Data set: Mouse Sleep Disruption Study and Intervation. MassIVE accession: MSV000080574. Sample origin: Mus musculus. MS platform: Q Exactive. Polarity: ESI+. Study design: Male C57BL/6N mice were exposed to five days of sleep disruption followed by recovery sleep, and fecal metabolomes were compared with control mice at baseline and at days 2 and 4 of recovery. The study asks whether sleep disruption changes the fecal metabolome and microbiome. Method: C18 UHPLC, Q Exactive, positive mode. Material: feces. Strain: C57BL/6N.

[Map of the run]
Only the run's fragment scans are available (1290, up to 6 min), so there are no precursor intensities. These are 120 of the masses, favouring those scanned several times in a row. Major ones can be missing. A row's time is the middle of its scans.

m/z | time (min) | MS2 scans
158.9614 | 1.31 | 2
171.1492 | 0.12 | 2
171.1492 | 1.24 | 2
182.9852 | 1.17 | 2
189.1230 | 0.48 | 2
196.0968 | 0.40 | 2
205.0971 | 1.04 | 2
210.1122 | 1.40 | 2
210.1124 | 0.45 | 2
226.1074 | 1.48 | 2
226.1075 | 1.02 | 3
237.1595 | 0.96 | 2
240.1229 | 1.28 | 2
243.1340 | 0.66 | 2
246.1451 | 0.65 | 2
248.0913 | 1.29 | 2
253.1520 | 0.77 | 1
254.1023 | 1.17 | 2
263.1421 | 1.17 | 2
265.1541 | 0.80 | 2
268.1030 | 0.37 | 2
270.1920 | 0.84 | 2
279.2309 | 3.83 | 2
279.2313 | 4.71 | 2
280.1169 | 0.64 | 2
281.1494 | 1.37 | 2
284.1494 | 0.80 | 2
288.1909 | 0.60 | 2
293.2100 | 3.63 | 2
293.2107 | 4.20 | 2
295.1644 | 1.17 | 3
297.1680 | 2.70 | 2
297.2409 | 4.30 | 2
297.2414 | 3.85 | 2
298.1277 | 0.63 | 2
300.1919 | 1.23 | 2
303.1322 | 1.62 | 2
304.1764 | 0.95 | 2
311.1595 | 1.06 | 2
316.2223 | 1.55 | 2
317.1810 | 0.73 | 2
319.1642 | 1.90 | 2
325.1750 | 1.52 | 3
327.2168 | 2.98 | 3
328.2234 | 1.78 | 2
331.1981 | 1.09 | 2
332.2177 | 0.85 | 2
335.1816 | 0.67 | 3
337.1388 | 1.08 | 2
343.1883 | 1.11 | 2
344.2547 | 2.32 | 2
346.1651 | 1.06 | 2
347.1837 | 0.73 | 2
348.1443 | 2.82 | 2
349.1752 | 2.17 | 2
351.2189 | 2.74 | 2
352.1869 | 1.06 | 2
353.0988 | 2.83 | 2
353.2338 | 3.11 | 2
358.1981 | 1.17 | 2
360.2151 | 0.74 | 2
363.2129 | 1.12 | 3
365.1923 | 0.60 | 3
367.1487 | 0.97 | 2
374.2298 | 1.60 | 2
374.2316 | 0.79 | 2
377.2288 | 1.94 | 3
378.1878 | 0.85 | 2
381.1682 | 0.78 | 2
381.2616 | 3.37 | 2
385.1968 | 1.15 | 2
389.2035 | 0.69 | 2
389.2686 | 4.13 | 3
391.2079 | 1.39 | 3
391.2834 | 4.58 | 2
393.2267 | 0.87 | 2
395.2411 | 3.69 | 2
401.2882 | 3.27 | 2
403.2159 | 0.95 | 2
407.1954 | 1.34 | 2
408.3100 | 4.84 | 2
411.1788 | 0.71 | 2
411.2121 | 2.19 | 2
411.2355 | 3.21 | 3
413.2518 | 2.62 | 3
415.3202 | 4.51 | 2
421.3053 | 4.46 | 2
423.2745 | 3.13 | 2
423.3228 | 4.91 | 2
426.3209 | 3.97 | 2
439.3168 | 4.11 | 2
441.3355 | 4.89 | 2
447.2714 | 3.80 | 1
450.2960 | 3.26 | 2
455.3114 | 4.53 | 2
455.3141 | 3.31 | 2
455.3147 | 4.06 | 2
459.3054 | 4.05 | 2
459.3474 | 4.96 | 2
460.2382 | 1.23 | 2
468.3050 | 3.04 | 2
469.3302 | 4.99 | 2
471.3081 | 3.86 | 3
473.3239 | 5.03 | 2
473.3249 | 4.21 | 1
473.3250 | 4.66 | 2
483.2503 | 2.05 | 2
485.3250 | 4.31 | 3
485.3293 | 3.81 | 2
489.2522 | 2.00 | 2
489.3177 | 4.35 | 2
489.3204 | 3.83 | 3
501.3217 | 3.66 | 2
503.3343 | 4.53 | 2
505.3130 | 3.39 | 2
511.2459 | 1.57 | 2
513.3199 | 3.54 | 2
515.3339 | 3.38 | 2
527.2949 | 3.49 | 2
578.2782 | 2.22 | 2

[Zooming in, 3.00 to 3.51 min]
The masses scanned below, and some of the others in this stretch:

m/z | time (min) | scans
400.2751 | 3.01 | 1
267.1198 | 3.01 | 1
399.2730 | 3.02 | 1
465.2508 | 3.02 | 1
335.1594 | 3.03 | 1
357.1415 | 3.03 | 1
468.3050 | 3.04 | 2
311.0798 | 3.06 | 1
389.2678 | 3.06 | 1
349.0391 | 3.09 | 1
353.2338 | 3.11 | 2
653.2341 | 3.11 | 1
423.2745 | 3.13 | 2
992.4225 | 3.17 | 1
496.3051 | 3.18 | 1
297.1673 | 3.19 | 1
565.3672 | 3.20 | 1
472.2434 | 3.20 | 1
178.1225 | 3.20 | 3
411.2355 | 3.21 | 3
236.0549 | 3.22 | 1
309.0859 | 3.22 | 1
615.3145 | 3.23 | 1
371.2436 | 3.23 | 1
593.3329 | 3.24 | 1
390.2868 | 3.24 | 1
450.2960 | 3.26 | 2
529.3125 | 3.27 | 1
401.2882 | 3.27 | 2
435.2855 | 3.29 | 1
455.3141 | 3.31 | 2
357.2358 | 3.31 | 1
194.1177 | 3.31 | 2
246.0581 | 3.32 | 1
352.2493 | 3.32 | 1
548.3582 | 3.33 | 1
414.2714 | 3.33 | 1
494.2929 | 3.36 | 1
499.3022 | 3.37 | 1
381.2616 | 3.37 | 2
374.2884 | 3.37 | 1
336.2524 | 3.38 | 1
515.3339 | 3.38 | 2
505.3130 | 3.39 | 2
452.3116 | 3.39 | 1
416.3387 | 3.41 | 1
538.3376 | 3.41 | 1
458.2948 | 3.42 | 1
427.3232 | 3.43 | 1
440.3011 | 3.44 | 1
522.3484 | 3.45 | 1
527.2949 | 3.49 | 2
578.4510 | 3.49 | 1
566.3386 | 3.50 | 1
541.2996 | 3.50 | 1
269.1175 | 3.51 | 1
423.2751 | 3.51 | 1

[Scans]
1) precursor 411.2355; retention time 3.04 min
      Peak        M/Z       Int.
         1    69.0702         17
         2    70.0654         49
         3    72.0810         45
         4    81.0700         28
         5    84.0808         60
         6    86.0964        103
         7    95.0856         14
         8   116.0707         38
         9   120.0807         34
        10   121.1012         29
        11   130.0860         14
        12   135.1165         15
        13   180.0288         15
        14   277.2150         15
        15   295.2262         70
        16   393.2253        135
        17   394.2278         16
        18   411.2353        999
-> Mass differences fit H2O to 393.2253. Low-mass fragments fit 135.1165 C10H15+, 121.1012 C9H13+, 116.0707 C5H10NO2+, 95.0856 C7H11+, 86.0964 C5H12N+, 84.0808 C5H10N+, 81.0700 C6H9+, 72.0810 C4H10N+, 70.0654 C4H8N+, 69.0702 C5H9+. Commonly read as 86.0964 (leucine or isoleucine immonium), 84.0808 (lysine or pipecolate immonium), 70.0654 (proline immonium), though other structures fit.

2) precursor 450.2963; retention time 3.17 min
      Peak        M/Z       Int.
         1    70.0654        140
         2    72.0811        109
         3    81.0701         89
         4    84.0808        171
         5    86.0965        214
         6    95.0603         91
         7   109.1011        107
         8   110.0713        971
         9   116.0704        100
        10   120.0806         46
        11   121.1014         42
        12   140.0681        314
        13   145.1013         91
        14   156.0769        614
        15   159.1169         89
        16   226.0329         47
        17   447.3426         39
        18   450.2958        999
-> Composition C24H40N3O5+; not identified further. A better scan would help confirm this.
Fragment ions:
- 70.0654 C4H8N+
- 72.0811 C4H10N+
- 81.0701 C6H9+
- 84.0808 C5H10N+
- 86.0965 C5H12N+
- 95.0603 C5H7N2+
- 109.1011 C8H13+
- 110.0713 C5H8N3+
- 116.0704 C5H10NO2+
- 121.1014 C9H13+
- 145.1013 C11H13+
- 156.0769 C6H10N3O2+
- 159.1169 C12H15+
- 450.2958 precursor

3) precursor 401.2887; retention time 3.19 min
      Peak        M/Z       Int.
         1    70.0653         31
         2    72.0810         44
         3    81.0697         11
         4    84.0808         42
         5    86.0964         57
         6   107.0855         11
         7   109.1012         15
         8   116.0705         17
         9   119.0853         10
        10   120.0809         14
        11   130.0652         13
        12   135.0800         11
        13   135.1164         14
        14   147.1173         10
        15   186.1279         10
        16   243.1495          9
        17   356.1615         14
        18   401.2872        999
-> Low-mass fragments fit 147.1173 C11H15+, 135.1164 C10H15+, 130.0652 C9H8N+, 119.0853 C9H11+, 116.0705 C5H10NO2+, 109.1012 C8H13+, 107.0855 C8H11+, 86.0964 C5H12N+, 84.0808 C5H10N+, 81.0697 C6H9+, 72.0810 C4H10N+, 70.0653 C4H8N+. Commonly read as 130.0652 (indole methylene), 86.0964 (leucine or isoleucine immonium), 84.0808 (lysine or pipecolate immonium), though other structures fit.

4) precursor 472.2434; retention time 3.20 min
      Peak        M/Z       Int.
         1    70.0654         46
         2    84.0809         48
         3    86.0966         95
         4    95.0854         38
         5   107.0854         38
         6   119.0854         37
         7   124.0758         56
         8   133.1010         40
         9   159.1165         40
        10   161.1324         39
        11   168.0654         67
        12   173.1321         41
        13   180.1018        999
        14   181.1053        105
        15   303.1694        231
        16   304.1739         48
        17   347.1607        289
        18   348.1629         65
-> Low-mass fragments fit 86.0966 C5H12N+. Formula candidates: C25H34N3O6+ 0.08.

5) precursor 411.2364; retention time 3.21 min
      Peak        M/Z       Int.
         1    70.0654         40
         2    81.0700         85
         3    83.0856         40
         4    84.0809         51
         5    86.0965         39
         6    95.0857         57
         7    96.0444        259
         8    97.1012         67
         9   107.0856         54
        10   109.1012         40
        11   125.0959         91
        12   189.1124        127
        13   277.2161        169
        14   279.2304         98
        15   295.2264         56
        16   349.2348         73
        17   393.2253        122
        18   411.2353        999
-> Mass differences fit H2O to 393.2253. Low-mass fragments fit 109.1012 C8H13+, 107.0856 C8H11+, 97.1012 C7H13+, 95.0857 C7H11+, 86.0965 C5H12N+, 84.0809 C5H10N+, 83.0856 C6H11+, 81.0700 C6H9+, 70.0654 C4H8N+. Commonly read as 84.0809 (lysine or pipecolate immonium), 70.0654 (proline immonium), though other structures fit. Formula candidates: C23H31N4O3+ 0.15.

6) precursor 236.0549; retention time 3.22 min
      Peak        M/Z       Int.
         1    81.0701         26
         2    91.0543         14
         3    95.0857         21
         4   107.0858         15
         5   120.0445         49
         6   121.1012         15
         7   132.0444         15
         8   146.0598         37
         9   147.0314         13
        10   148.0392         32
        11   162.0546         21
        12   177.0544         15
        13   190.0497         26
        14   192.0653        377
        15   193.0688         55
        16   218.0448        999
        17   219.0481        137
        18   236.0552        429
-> Likely formula C11H9NO5 ([M+H]+, ion C11H10NO5+).
Fragment ions:
- 120.0445 C7H6NO+
- 192.0653 C10H10NO3+ loss of CO2
- 218.0448 C11H8NO4+ loss of H2O
- 236.0552 precursor

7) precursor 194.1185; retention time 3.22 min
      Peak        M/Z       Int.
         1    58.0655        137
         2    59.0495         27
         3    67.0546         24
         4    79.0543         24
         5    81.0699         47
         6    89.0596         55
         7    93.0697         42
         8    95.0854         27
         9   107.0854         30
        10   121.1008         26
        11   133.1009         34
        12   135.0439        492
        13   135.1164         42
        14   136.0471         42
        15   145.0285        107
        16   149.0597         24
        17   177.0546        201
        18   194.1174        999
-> Best ion formula, uncertain: C11H16NO2+.
Ranked candidates for C11H16NO2 [M]+:
- (4-carboxyphenyl)methyl-trimethylazanium, C[N+](C)(C)Cc1ccc(C(=O)O)cc1 (0.16)
- something else (0.84)
Fragment ions:
- 58.0655 C3H8N+
- 59.0495 C3H7O+
- 67.0546 C5H7+
- 79.0543 C6H7+
- 81.0699 C6H9+
- 93.0697 C7H9+
- 95.0854 C7H11+ loss of C4H5NO2
- 107.0854 C8H11+ loss of C3H5NO2
- 121.1008 C9H13+ loss of C2H3NO2
- 133.1009 C10H13+ loss of CH3NO2
- 135.0439 C8H7O2+ loss of C3H9N
- 135.1164 C10H15+ loss of CHNO2
- 149.0597 C9H9O2+ loss of C2H7N
- 194.1174 precursor

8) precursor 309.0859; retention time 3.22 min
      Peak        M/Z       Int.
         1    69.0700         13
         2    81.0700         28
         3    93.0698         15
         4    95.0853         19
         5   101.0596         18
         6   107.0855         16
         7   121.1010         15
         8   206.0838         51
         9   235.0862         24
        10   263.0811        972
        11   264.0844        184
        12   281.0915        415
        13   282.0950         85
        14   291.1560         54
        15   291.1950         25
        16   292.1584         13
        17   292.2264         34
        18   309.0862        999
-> Likely Flazin, O=C(O)c1cc2c([nH]c3ccccc32)c(-c2ccc(CO)o2)n1 (C17H12N2O4, [M+H]+).
Ranked candidates for C17H12N2O4 [M+H]+:
- Flazin, O=C(O)c1cc2c([nH]c3ccccc32)c(-c2ccc(CO)o2)n1 (0.79)
- something else (0.21)
Fragment ions:
- 263.0811 C16H11N2O2+ loss of CH2O2
- 281.0915 C16H13N2O3+ loss of CO
- 309.0862 precursor

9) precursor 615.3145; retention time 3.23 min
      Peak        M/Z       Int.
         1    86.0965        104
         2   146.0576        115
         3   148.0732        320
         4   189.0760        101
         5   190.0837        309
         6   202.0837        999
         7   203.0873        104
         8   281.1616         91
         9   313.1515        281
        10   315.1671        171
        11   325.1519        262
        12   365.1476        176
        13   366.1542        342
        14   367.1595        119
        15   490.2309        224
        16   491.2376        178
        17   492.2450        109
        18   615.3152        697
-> [M+Na]+ of C33H44N4O6; best candidate, uncertain: Urobilinogen, CCC1=C(C)C(Cc2[nH]c(Cc3[nH]c(CC4NC(=O)C(C)=C4CC)c(C)c3CCC(=O)O)c(CCC(=O)O)c2C)NC1=O.
Ranked candidates for C33H44N4O6 [M+Na]+:
- Urobilinogen, CCC1=C(C)C(Cc2[nH]c(Cc3[nH]c(CC4NC(=O)C(C)=C4CC)c(C)c3CCC(=O)O)c(CCC(=O)O)c2C)NC1=O (0.64)
- CCC1=C(C)C(Cc2[nH]c(Cc3[nH]c(CC4NC(=O)C(CC)=C4C)c(C)c3CCC(=O)O)c(CCC(=O)O)c2C)NC1=O (0.04)
- something else (0.32)
Fragment ions:
- 86.0965 C5H12N+
- 146.0576 C7H9NNaO+
- 148.0732 C7H11NNaO+
- 190.0837 C9H13NNaO2+
- 491.2376 C28H36NaO6+
- 492.2450 C26H35N3NaO5+
- 615.3152 precursor

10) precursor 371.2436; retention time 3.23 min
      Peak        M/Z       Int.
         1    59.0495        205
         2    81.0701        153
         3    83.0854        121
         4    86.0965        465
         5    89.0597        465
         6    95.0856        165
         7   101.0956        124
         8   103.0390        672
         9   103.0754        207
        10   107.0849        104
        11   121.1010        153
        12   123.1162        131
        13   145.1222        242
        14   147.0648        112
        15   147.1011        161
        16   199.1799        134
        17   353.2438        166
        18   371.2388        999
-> Low-mass fragments fit 121.1010 C9H13+, 103.0390 C4H7O3+, 95.0856 C7H11+, 89.0597 C4H9O2+, 86.0965 C5H12N+, 83.0854 C6H11+, 81.0701 C6H9+, 59.0495 C3H7O+. Commonly read as 89.0597 (polyethylene glycol unit), 86.0965 (leucine or isoleucine immonium), though other structures fit.

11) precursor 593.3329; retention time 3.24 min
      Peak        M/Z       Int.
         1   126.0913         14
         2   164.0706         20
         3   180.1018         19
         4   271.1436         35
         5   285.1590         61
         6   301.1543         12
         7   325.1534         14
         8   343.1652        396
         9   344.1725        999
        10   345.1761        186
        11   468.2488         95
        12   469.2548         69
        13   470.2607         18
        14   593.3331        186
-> Elutes with scan 9, and together they fit one molecule, C33H44N4O6, as [M+Na]+ there and [M+H]+ here. That would make the ion C33H45N4O6+.
Ranked candidates for C33H44N4O6 [M+H]+:
- CCC1=C(C)C(Cc2[nH]c(C=C3N=C(CC4NC(=O)C(C)C4CC)C(C)=C3CCC(=O)O)c(CCC(=O)O)c2C)NC1=O (in silico) (0.16)
- something else (0.84)
Fragment ions:
- 285.1590 C17H21N2O2+
- 343.1652 C19H23N2O4+
- 344.1725 C19H24N2O4+•
- 468.2488 C26H34N3O5+
- 469.2548 C28H37O6+
- 593.3331 precursor

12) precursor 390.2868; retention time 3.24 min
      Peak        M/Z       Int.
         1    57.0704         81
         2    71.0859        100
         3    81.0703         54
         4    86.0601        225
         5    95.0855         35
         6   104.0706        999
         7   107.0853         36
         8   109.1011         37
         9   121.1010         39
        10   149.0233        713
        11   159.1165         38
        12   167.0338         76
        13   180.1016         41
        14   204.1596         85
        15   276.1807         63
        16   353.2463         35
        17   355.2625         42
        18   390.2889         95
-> Best ion formula, uncertain: C20H40NO6+. This spectrum alone may not be enough to confirm it.
Fragment ions:
- 57.0704 C4H9+
- 71.0859 C5H11+
- 81.0703 C6H9+
- 149.0233 C8H5O3+
- 167.0338 C8H7O4+
- 180.1016 C10H14NO2+
- 204.1596 C10H22NO3+
- 276.1807 C13H26NO5+
- 390.2889 precursor

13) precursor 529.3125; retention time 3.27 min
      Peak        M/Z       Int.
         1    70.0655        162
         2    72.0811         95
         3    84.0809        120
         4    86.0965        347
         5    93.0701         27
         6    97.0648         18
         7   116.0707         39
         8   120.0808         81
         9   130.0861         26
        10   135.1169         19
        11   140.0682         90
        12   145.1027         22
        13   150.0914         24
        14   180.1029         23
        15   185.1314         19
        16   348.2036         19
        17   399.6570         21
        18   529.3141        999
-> Low-mass fragments fit 135.1169 C10H15+, 116.0707 C5H10NO2+, 93.0701 C7H9+, 86.0965 C5H12N+, 84.0809 C5H10N+, 72.0811 C4H10N+, 70.0655 C4H8N+. Commonly read as 86.0965 (leucine or isoleucine immonium), 84.0809 (lysine or pipecolate immonium), 70.0655 (proline immonium), though other structures fit.

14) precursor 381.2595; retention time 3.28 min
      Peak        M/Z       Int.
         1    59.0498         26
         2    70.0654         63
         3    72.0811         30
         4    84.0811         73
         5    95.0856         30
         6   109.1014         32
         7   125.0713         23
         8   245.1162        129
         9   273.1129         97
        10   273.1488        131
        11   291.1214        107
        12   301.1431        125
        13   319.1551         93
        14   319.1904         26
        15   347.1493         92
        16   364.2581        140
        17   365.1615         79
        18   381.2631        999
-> Low-mass fragments fit 109.1014 C8H13+, 95.0856 C7H11+, 84.0811 C5H10N+, 72.0811 C4H10N+, 70.0654 C4H8N+, 59.0498 C3H7O+. Commonly read as 84.0811 (lysine or pipecolate immonium), 70.0654 (proline immonium), though other structures fit.

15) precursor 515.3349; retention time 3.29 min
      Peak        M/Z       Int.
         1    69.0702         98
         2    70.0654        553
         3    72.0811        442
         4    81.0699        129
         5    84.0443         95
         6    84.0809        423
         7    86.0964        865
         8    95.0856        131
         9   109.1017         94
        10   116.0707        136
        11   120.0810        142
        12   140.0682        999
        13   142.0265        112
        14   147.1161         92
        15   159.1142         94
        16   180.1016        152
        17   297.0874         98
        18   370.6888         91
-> Low-mass fragments fit 116.0707 C5H10NO2+, 109.1017 C8H13+, 95.0856 C7H11+, 86.0964 C5H12N+, 84.0809 C5H10N+, 84.0443 C4H6NO+, 81.0699 C6H9+, 72.0811 C4H10N+, 70.0654 C4H8N+, 69.0702 C5H9+. Commonly read as 86.0964 (leucine or isoleucine immonium), 84.0809 (lysine or pipecolate immonium), 70.0654 (proline immonium), though other structures fit.

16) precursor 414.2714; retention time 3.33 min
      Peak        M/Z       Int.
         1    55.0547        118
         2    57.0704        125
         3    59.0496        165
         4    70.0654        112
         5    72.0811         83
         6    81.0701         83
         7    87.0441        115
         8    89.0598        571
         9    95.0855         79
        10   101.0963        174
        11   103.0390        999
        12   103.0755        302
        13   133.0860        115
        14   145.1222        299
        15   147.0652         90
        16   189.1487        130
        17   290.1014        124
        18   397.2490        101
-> [M+NH4]+ of C18H36O9; best candidate, uncertain: CCCCOCCOCCOCCOCCOCCOCCOCC(=O)O.
Ranked candidates for C18H36O9 [M+NH4]+:
- CCCCOCCOCCOCCOCCOCCOCCOCC(=O)O (0.63)
- CC(C)(C)OC(=O)COCCOCCOCCOCCOCCOCCO (0.04)
- something else (0.33)
Fragment ions:
- 55.0547 C4H7+
- 57.0704 C4H9+
- 59.0496 C3H7O+
- 81.0701 C6H9+
- 87.0441 C4H7O2+
- 89.0598 C4H9O2+
- 95.0855 C7H11+
- 101.0963 C6H13O+
- 103.0390 C4H7O3+
- 103.0755 C5H11O2+
- 133.0860 C6H13O3+
- 145.1222 C8H17O2+
- 147.0652 C6H11O4+
- 189.1487 C10H21O3+

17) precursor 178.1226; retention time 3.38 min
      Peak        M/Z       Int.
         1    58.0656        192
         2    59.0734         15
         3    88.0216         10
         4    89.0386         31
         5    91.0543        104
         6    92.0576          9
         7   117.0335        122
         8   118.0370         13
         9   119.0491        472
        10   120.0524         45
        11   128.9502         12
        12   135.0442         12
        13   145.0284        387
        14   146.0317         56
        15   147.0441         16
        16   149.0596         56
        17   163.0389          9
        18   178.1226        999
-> Likely formula C11H16NO ([M]+, ion C11H16NO+).
Ranked candidates for C11H16NO [M]+:
- (3-formylphenyl)methyl-trimethylazanium, C[N+](C)(C)Cc1cccc(C=O)c1 (0.22)
- trimethyl(phenacyl)azanium, C[N+](C)(C)CC(=O)c1ccccc1 (0.17)
- (2-formylphenyl)methyl-trimethylazanium, C[N+](C)(C)Cc1ccccc1C=O (0.10)
- (4-formylphenyl)methyl-trimethylazanium, C[N+](C)(C)Cc1ccc(C=O)cc1 (0.04)
- something else (0.47)
Fragment ions:
- 58.0656 C3H8N+
- 89.0386 C7H5+ loss of C4H11NO
- 91.0543 C7H7+ loss of C4H9NO
- 119.0491 C8H7O+ loss of C3H9N
- 178.1226 precursor

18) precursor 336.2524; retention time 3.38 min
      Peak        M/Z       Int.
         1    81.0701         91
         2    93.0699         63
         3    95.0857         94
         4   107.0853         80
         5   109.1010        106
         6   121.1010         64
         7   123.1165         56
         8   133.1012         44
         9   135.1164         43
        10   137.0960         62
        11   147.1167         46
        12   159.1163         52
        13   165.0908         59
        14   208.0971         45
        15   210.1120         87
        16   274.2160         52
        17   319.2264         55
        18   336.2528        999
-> Composition C20H34NO3+; not identified further.
Fragment ions:
- 81.0701 C6H9+
- 93.0699 C7H9+
- 95.0857 C7H11+
- 107.0853 C8H11+
- 109.1010 C8H13+
- 121.1010 C9H13+
- 123.1165 C9H15+
- 133.1012 C10H13+
- 135.1164 C10H15+
- 137.0960 C9H13O+
- 147.1167 C11H15+
- 159.1163 C12H15+
- 165.0908 C10H13O2+
- 208.0971 C11H14NO3+
- 210.1120 C11H16NO3+
- 274.2160 C18H28NO+ loss of C2H6O2
- 319.2264 C20H31O3+ loss of NH3
- 336.2528 precursor

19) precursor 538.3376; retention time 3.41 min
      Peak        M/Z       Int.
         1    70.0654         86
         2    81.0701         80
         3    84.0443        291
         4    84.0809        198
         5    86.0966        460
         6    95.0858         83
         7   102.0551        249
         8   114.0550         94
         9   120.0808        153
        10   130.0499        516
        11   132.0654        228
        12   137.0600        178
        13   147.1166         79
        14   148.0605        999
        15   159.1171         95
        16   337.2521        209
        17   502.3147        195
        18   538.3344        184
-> Likely formula C29H47NO8 ([M+H]+, ion C29H48NO8+).
Fragment ions:
- 70.0654 C4H8N+
- 81.0701 C6H9+
- 84.0443 C4H6NO+
- 84.0809 C5H10N+
- 86.0966 C5H12N+
- 95.0858 C7H11+
- 102.0551 C4H8NO2+
- 114.0550 C5H8NO2+
- 130.0499 C5H8NO3+
- 132.0654 C5H10NO3+
- 137.0600 C8H9O2+
- 147.1166 C11H15+
- 148.0605 C5H10NO4+
- 159.1171 C12H15+
- 502.3147 C29H44NO6+ loss of 2 H2O
- 538.3344 precursor

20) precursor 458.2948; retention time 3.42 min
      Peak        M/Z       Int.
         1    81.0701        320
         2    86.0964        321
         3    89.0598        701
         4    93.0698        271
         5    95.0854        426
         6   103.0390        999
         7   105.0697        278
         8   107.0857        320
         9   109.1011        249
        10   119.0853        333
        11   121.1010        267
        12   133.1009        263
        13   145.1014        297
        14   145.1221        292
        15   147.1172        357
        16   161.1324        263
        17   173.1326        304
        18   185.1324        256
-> Low-mass fragments fit 173.1326 C13H17+, 161.1324 C12H17+, 147.1172 C11H15+, 145.1014 C11H13+, 133.1009 C10H13+, 121.1010 C9H13+, 119.0853 C9H11+, 109.1011 C8H13+, 107.0857 C8H11+, 105.0697 C8H9+, 103.0390 C4H7O3+, 95.0854 C7H11+, 93.0698 C7H9+, 89.0598 C4H9O2+, 86.0964 C5H12N+, 81.0701 C6H9+. Commonly read as 89.0598 (polyethylene glycol unit), 86.0964 (leucine or isoleucine immonium), though other structures fit. Formula candidates: C20H44NO10+ 0.42.

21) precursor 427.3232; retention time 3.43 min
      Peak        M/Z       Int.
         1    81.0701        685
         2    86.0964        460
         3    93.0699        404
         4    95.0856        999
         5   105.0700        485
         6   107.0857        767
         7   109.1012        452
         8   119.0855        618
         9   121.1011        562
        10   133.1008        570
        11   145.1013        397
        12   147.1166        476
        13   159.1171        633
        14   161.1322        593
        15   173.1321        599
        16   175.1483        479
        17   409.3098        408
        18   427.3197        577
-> Low-mass fragments fit 161.1322 C12H17+, 159.1171 C12H15+, 147.1166 C11H15+, 145.1013 C11H13+, 133.1008 C10H13+, 121.1011 C9H13+, 119.0855 C9H11+, 109.1012 C8H13+, 107.0857 C8H11+, 105.0700 C8H9+, 95.0856 C7H11+, 93.0699 C7H9+, 86.0964 C5H12N+, 81.0701 C6H9+. Commonly read as 86.0964 (leucine or isoleucine immonium), though other structures fit.

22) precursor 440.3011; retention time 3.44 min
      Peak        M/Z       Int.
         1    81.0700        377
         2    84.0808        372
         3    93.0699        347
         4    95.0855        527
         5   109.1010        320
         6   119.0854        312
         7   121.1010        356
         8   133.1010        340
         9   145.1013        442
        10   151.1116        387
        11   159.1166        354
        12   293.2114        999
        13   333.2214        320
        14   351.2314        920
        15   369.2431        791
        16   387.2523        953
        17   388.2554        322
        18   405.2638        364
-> Composition C24H42NO6+; not identified further.
Fragment ions:
- 81.0700 C6H9+
- 93.0699 C7H9+
- 95.0855 C7H11+
- 109.1010 C8H13+
- 119.0854 C9H11+
- 121.1010 C9H13+
- 133.1010 C10H13+
- 145.1013 C11H13+
- 151.1116 C10H15O+
- 159.1166 C12H15+
- 293.2114 C18H29O3+
- 351.2314 C24H31O2+
- 369.2431 C24H33O3+
- 387.2523 C24H35O4+ loss of 2 H2O + NH3
- 405.2638 C24H37O5+ loss of H2O + NH3

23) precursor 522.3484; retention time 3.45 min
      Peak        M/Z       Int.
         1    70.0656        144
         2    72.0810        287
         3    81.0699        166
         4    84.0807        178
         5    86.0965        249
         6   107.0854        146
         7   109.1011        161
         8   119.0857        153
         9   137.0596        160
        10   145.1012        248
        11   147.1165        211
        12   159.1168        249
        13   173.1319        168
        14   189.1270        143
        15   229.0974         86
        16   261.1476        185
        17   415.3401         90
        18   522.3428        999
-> Low-mass fragments fit 159.1168 C12H15+, 147.1165 C11H15+, 145.1012 C11H13+, 119.0857 C9H11+, 109.1011 C8H13+, 107.0854 C8H11+, 86.0965 C5H12N+, 84.0807 C5H10N+, 81.0699 C6H9+, 72.0810 C4H10N+, 70.0656 C4H8N+. Commonly read as 84.0807 (lysine or pipecolate immonium), 70.0656 (proline immonium), though other structures fit.

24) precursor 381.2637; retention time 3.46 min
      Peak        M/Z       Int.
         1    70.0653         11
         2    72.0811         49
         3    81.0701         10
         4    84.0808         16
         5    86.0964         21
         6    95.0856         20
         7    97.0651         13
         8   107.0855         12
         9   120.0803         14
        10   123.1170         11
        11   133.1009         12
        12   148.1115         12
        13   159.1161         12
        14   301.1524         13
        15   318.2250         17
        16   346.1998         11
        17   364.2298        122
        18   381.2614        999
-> Low-mass fragments fit 133.1009 C10H13+, 123.1170 C9H15+, 107.0855 C8H11+, 95.0856 C7H11+, 86.0964 C5H12N+, 84.0808 C5H10N+, 81.0701 C6H9+, 72.0811 C4H10N+, 70.0653 C4H8N+. Commonly read as 86.0964 (leucine or isoleucine immonium), though other structures fit.

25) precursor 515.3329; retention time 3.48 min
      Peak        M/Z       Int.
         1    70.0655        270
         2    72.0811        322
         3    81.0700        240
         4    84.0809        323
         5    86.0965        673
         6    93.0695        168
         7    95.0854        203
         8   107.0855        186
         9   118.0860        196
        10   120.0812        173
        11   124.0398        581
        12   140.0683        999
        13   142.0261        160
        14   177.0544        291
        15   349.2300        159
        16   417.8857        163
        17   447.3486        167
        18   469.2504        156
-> Low-mass fragments fit 118.0860 C5H12NO2+, 107.0855 C8H11+, 95.0854 C7H11+, 93.0695 C7H9+, 86.0965 C5H12N+, 84.0809 C5H10N+, 81.0700 C6H9+, 72.0811 C4H10N+, 70.0655 C4H8N+. Commonly read as 86.0965 (leucine or isoleucine immonium), 84.0809 (lysine or pipecolate immonium), 70.0655 (proline immonium), though other structures fit.

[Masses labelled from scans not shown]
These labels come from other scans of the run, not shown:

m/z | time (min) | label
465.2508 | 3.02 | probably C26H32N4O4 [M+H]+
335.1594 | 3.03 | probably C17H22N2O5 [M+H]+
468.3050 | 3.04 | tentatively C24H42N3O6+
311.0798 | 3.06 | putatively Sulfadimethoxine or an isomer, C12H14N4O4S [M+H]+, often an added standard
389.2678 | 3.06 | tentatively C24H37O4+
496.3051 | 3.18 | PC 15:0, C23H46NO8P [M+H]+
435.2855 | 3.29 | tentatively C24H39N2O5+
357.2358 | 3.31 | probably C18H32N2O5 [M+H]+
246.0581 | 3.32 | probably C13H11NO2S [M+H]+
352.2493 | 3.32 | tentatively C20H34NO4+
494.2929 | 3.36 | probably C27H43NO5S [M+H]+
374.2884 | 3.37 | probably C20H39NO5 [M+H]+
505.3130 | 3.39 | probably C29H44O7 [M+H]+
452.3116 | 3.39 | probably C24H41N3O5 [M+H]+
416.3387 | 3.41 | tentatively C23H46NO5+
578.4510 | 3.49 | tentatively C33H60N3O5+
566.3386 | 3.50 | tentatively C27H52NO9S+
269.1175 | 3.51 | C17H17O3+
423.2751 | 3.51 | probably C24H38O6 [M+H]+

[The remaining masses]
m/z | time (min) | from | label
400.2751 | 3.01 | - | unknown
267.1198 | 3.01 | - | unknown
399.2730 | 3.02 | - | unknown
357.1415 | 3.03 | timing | probably [M+Na]+ of the molecule that gives 335.1594 (C17H22N2O5)
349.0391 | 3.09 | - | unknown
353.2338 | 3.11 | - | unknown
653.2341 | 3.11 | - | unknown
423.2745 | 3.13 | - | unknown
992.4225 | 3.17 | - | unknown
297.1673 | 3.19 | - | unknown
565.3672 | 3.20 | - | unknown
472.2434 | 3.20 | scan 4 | unknown
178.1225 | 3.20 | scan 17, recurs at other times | probably C11H16NO [M]+ (perhaps background, or a peak's tail)
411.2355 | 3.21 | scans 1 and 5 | unknown
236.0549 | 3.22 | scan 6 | probably C11H9NO5 [M+H]+
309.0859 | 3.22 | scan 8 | likely Flazin, C17H12N2O4 [M+H]+
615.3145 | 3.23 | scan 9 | tentatively Urobilinogen, C33H44N4O6 [M+Na]+
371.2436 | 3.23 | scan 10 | unknown
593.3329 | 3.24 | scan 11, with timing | probably [M+H]+ of the molecule that gives 615.3145 (tentatively Urobilinogen)
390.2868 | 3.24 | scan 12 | tentatively C20H40NO6+
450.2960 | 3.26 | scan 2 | probably C24H40N3O5+
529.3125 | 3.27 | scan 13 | unknown
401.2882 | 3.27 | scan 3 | unknown
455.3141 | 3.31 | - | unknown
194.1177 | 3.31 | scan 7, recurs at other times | tentatively C11H16NO2+ (perhaps background, or a peak's tail)
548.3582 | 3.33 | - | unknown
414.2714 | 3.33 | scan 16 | tentatively CCCCOCCOCCOCCOCCOCCOCCOCC(=O)O, C18H36O9 [M+NH4]+, usually a lab contaminant
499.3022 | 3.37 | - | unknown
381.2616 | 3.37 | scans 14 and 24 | unknown
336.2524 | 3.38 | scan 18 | C20H34NO3+
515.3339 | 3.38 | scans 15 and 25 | unknown
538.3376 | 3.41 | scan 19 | probably C29H47NO8 [M+H]+
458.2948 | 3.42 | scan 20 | unknown
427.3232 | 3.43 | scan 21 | unknown
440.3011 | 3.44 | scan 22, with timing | probably [M+NH4]+ of the molecule that gives 423.2751 (C24H38O6)
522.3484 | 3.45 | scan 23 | unknown
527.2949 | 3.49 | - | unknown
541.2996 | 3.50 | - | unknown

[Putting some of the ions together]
- At 3.03 min, 2 masses probably come from one molecule, C17H22N2O5: 335.1594 [M+H]+ and 357.1415 [M+Na]+.
- At 3.23 min, 2 masses probably come from one molecule, tentatively Urobilinogen (C33H44N4O6): 615.3145 [M+Na]+ and 593.3329 [M+H]+.
- At 3.51 min, 2 masses probably come from one molecule, C24H38O6: 423.2751 [M+H]+ and 440.3011 [M+NH4]+.